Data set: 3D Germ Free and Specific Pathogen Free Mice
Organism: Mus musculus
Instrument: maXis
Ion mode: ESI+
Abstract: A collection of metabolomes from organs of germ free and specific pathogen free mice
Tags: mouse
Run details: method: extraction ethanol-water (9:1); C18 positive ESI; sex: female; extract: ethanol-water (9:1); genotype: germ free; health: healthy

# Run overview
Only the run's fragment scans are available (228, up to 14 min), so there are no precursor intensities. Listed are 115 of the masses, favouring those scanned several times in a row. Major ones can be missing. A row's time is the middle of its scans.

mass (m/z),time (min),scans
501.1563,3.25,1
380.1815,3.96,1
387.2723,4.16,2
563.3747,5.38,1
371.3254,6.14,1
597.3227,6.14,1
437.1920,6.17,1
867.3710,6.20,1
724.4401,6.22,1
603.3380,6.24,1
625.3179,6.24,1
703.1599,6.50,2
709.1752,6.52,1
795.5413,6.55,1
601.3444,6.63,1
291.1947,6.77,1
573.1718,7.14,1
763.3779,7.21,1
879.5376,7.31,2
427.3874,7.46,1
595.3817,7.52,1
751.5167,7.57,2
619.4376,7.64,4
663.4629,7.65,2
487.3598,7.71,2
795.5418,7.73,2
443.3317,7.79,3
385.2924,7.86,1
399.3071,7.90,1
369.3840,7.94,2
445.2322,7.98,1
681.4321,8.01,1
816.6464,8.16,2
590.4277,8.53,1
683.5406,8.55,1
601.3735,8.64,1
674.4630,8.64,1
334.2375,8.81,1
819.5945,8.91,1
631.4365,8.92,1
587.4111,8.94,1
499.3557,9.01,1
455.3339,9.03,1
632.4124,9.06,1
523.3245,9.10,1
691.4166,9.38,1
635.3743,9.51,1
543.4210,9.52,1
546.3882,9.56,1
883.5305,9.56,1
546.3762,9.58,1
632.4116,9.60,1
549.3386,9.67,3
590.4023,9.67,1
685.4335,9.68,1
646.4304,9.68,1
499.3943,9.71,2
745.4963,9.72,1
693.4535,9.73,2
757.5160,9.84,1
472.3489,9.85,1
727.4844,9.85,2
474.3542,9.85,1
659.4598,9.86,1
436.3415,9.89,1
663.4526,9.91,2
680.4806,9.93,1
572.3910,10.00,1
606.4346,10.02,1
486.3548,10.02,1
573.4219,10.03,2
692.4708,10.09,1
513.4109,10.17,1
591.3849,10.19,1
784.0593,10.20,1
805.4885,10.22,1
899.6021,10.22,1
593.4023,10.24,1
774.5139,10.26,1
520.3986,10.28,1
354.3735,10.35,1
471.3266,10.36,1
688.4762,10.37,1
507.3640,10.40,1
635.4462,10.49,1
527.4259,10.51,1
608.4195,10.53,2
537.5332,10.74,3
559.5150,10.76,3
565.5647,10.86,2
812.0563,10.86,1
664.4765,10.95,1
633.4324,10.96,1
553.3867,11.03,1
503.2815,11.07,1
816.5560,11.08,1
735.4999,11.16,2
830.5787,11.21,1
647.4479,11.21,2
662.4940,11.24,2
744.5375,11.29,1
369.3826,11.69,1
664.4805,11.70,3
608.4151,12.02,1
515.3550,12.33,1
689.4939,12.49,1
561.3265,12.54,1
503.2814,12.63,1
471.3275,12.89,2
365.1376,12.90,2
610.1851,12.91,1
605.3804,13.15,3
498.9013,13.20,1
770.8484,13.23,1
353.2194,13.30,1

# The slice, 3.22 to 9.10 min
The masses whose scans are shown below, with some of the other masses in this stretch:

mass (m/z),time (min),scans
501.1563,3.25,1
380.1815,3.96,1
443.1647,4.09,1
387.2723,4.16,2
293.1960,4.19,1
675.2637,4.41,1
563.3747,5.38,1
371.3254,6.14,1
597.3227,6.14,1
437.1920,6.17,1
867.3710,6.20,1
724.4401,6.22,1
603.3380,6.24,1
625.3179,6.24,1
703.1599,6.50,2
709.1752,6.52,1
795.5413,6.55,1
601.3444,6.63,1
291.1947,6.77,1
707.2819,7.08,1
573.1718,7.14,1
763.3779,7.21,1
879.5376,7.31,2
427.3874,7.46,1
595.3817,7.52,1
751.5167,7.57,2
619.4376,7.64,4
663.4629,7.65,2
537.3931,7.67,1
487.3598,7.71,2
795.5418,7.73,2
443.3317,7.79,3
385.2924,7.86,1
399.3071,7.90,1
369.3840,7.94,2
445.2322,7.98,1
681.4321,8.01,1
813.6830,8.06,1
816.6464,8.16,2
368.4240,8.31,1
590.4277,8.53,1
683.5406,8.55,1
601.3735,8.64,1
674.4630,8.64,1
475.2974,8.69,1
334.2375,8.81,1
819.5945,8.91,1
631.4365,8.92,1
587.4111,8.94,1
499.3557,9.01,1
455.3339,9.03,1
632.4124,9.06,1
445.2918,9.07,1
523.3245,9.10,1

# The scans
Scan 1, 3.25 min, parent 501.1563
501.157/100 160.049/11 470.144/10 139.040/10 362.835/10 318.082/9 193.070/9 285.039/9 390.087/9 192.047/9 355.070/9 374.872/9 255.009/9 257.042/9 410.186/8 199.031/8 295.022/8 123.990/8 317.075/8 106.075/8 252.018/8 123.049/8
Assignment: Ion formula probably C20H30NaO13+. This ion alone may not settle the call.

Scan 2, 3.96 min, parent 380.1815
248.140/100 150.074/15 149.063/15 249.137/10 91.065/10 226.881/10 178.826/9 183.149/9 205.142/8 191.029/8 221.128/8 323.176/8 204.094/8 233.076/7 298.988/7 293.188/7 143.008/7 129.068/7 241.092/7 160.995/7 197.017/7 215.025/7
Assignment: Ion formula probably C18H26N3O6+.
Peaks: 143.008: C4H3N2O4+ | 183.149: C10H19N2O+ | 191.029: C5H7N2O6+ | 221.128: C12H17N2O2+ | 233.076: C8H13N2O6+ | 248.140: C13H18N3O2+ | 249.137: C17H17N2+

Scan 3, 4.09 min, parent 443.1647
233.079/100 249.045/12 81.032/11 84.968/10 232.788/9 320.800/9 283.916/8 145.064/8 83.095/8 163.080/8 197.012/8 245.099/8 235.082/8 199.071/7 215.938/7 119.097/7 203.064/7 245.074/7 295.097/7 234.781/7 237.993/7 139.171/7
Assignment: Ion formula probably C22H28NaO8+. This scan alone may not settle the call.
Peaks: 81.032: C3H6NaO+ | 145.064: C10H9O+ | 233.079: C11H14NaO4+ | 245.099: C9H18NaO6+

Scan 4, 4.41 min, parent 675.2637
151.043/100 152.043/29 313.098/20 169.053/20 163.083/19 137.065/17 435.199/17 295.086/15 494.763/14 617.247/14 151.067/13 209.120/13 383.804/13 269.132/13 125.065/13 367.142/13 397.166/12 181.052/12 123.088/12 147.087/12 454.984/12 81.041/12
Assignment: Ion formula probably C34H43O14+. This scan alone may not settle the call. Much of the strong signal is not assigned to this ion.

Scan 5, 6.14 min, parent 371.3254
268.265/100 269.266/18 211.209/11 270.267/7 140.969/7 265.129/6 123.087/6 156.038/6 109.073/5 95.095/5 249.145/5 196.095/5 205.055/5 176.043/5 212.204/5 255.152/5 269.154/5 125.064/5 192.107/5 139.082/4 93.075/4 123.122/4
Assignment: Ion formula probably C21H43N2O3+.
Peaks: 268.265: C17H34NO+

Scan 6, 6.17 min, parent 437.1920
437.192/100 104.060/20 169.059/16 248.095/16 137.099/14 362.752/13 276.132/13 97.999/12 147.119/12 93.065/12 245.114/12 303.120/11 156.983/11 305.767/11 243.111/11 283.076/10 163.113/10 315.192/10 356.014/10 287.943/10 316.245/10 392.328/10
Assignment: Ion formula probably C24H30NaO6+. This scan alone may not settle the call.

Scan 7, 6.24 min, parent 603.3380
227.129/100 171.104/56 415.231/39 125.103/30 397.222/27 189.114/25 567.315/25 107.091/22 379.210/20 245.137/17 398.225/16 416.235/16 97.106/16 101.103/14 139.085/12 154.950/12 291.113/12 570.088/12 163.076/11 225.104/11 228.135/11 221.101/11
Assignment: The ion is C30H51O12+. This scan alone may not settle the call. Much of the strong signal is not assigned to this ion.

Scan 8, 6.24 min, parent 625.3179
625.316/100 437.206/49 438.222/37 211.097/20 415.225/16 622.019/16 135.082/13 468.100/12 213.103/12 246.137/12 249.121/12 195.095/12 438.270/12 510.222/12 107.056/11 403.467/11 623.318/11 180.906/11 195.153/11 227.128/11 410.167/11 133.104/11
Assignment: Ion formula probably C30H50NaO12+. This ion alone may not settle the call.

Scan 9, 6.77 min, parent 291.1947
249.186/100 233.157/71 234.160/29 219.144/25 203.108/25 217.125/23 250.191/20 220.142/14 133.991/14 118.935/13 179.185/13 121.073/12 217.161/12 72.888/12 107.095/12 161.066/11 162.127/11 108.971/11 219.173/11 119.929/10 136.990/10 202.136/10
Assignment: Ion formula probably C18H27O3+. Much of the strong signal is not assigned to this ion.

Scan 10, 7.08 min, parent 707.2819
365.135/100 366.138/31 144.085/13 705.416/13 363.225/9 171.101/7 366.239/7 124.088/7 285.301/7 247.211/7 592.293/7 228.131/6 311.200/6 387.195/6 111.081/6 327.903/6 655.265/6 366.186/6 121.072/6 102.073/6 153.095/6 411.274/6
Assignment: Ion formula probably C40H44NaO10+.
Peaks: 111.081: C7H11O+ | 171.101: C9H15O3+ | 365.135: C20H22NaO5+

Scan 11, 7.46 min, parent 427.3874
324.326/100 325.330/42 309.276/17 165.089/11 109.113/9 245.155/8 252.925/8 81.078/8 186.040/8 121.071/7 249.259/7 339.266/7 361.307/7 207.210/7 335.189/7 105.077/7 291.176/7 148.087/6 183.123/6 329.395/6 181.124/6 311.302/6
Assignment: Likely formula C25H50N2O3 ([M+H]+, ion C25H51N2O3+). This scan alone may not settle the call.
Peaks: 207.210: C15H27+ | 249.259: C18H33+ | 324.326: C21H42NO+
Structure candidates for C25H50N2O3 [M+H]+, most likely first: carboxymethyl-dimethyl-[3-(octadecanoylamino)propyl]azanium, CCCCCCCCCCCCCCCCCC(=O)NCCC[N+](C)(C)CC(=O)[O-]: 0.34 | CC(C)CCCCCCCCCCCCCCC(=O)NCCC[N+](C)(C)CC(=O)[O-]: 0.05 | none of these: 0.61

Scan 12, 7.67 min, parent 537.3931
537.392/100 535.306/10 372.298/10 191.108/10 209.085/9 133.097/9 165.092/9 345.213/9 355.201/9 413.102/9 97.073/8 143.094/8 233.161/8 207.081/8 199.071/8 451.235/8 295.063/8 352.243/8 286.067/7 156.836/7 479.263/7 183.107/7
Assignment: Ion formula probably C35H53O4+. This scan alone may not settle the call.

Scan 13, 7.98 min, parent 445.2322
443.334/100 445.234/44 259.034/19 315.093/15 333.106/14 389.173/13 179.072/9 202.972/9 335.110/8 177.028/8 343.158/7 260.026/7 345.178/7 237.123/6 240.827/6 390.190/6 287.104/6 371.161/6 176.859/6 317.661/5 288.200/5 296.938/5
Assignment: Ion formula probably C20H39NaO7P+. This scan alone may not settle the call.

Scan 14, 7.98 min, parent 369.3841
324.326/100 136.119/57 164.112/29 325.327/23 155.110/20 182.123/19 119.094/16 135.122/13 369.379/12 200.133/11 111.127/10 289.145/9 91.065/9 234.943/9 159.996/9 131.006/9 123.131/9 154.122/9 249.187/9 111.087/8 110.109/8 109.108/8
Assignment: Ion formula probably C23H49N2O+. Much of the strong signal is not assigned to this ion.

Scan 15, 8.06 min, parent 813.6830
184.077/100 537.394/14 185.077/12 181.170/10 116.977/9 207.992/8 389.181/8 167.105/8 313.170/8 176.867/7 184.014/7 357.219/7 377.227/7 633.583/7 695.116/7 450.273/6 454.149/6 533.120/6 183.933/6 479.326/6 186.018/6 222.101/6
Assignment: Likely formula C47H93N2O6P ([M+H]+, ion C47H94N2O6P+). Likely class: Sphingolipids.
Peaks: 181.170: C11H21N2+ | 184.077: C12H10NO+ | 479.326: C23H48N2O6P+

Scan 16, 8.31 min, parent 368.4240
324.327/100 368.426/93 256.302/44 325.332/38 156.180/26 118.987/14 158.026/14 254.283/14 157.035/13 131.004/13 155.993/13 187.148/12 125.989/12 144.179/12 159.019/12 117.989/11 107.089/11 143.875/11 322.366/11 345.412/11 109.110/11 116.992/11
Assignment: Ion formula probably C25H54N+. Much of the strong signal is not assigned to this ion.

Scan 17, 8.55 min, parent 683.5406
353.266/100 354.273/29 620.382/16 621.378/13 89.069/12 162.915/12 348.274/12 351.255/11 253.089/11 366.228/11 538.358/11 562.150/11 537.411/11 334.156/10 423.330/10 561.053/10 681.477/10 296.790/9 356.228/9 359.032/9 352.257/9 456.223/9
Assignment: Ion formula probably C38H76NaO8+. This scan alone may not settle the call.
Peaks: 351.255: C21H35O4+ | 353.266: C19H38NaO4+ | 423.330: C22H47O7+ | 537.411: C30H58NaO6+

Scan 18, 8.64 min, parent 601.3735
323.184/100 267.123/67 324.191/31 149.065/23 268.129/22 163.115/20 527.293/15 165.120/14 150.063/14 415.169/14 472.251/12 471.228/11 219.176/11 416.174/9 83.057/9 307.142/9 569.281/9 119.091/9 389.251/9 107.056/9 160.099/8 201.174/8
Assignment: Likely formula C35H52O8 ([M+H]+, ion C35H53O8+). Likely class: Benzene and substituted derivatives. This scan alone may not settle the call.
Peaks: 219.176: C15H23O+ | 267.123: C14H19O5+ | 323.184: C18H27O5+ | 324.191: C18H28O5+•

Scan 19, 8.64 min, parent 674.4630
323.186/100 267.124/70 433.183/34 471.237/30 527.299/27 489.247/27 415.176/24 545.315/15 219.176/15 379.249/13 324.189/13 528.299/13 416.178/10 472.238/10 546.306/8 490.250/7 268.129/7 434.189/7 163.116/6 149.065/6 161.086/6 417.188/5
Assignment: Likely CC(C)(C)c1cc(CCC(=O)OCC(CO)(CO)COC(=O)CCc2cc(C(C)(C)C)c(O)c(C(C)(C)C)c2)cc(C(C)(C)C)c1O (C39H60O8, [M+NH4]+). Likely class: Benzene and substituted derivatives. This scan alone may not settle the call.
Peaks: 267.124: C14H19O5+ | 323.186: C18H27O5+ | 379.249: C22H35O5+ | 433.183: C23H29O8+ | 489.247: C27H37O8+ | 546.306: C30H44NO8+
Structure candidates for C39H60O8 [M+NH4]+, most likely first: CC(C)(C)c1cc(CCC(=O)OCC(CO)(CO)COC(=O)CCc2cc(C(C)(C)C)c(O)c(C(C)(C)C)c2)cc(C(C)(C)C)c1O: 0.71 | none of these: 0.29

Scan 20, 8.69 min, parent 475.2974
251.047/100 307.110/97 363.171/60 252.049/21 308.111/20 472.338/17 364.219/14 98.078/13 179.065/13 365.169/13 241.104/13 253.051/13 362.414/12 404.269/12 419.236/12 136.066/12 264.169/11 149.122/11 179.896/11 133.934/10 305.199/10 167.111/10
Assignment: Likely formula C28H43O4P ([M+H]+, ion C28H44O4P+). Likely class: Organic phosphoric acids and derivatives.
Peaks: 251.047: C12H12O4P+ | 307.110: C16H20O4P+ | 363.171: C20H28O4P+ | 419.236: C24H36O4P+ (C4H8 lost)
Structure candidates for C28H43O4P [M+H]+, most likely first: CC(C)(C)CC(C)(C)c1ccc(OP(=O)(O)Oc2ccc(C(C)(C)CC(C)(C)C)cc2)cc1: 0.20 | bis(2,4-ditert-butylphenyl) hydrogen phosphate, CC(C)(C)c1ccc(OP(=O)(O)Oc2ccc(C(C)(C)C)cc2C(C)(C)C)c(C(C)(C)C)c1: 0.09 | bis(4-octylphenyl) hydrogen phosphate, CCCCCCCCc1ccc(OP(=O)(O)Oc2ccc(CCCCCCCC)cc2)cc1: 0.07 | bis(4-tert-butylphenyl) 2-ethylhexyl phosphate, CCCCC(CC)COP(=O)(Oc1ccc(C(C)(C)C)cc1)Oc1ccc(C(C)(C)C)cc1: 0.06 | none of these: 0.58

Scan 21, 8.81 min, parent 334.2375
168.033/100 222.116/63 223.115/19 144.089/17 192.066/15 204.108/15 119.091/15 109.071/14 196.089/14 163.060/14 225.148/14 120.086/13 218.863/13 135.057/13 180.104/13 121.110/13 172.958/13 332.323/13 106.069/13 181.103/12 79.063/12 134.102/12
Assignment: Ion formula probably C20H32NO3+. Much of the strong signal is not assigned to this ion.

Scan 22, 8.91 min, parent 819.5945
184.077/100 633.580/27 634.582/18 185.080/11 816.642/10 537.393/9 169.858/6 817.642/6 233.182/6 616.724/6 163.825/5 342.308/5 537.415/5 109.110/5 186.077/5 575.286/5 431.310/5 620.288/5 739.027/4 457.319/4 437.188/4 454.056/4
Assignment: A weak lead: PS 38:1, C44H84NO10P, [M+H]+. What was isolated is the M+1 isotope of that ion.

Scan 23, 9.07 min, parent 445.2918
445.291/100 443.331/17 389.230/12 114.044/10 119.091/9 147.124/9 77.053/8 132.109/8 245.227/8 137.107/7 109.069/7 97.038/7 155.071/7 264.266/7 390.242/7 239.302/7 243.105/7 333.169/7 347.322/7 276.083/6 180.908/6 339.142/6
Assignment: The ion is C25H42NaO5+. This ion alone may not settle the call.

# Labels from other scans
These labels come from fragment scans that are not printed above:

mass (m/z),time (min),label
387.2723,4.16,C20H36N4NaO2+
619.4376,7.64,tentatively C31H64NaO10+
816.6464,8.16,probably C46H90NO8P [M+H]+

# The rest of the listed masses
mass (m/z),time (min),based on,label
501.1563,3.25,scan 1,tentatively C20H30NaO13+
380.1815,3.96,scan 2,tentatively C18H26N3O6+
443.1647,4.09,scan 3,tentatively C22H28NaO8+
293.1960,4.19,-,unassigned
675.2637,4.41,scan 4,tentatively C34H43O14+ (the spectrum may be mixed)
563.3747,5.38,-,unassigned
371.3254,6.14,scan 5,tentatively C21H43N2O3+
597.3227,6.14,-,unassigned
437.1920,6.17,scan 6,tentatively C24H30NaO6+
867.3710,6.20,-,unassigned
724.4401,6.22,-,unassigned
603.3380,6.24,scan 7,probably C30H51O12+ (the spectrum may be mixed)
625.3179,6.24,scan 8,tentatively C30H50NaO12+
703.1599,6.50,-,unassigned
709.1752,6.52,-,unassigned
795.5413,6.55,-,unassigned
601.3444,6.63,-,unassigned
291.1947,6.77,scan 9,tentatively C18H27O3+ (the spectrum may be mixed)
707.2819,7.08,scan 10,tentatively C40H44NaO10+
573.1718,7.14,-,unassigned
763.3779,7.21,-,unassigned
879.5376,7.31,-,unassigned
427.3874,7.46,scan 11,probably C25H50N2O3 [M+H]+
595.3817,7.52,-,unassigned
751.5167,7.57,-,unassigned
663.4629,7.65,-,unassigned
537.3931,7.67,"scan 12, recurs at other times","tentatively C35H53O4+ (perhaps background, or a peak's tail)"
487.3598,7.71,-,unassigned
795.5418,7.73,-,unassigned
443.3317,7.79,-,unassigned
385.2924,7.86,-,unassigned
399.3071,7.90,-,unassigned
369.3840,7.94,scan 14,tentatively C23H49N2O+ (the spectrum may be mixed)
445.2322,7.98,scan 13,tentatively C20H39NaO7P+
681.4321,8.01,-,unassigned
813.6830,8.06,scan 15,probably C47H93N2O6P [M+H]+
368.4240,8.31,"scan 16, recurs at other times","tentatively C25H54N+ (the spectrum may be mixed) (perhaps background, or a peak's tail)"
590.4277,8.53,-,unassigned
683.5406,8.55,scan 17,tentatively C38H76NaO8+
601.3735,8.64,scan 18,probably C35H52O8 [M+H]+
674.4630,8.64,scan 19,"likely CC(C)(C)c1cc(CCC(=O)OCC(CO)(CO)COC(=O)CCc2cc(C(C)(C)C)c(O)c(C(C)(C)C)c2)cc(C(C)(C)C)c1O, C39H60O8 [M+NH4]+, usually a lab contaminant"
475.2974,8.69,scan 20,probably C28H43O4P [M+H]+
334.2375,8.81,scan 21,tentatively C20H32NO3+ (the spectrum may be mixed)
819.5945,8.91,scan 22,perhaps an isotope peak of C44H85NO10P+
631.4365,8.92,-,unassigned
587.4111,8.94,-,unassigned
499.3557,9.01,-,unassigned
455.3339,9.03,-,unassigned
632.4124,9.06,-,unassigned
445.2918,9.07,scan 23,probably C25H42NaO5+
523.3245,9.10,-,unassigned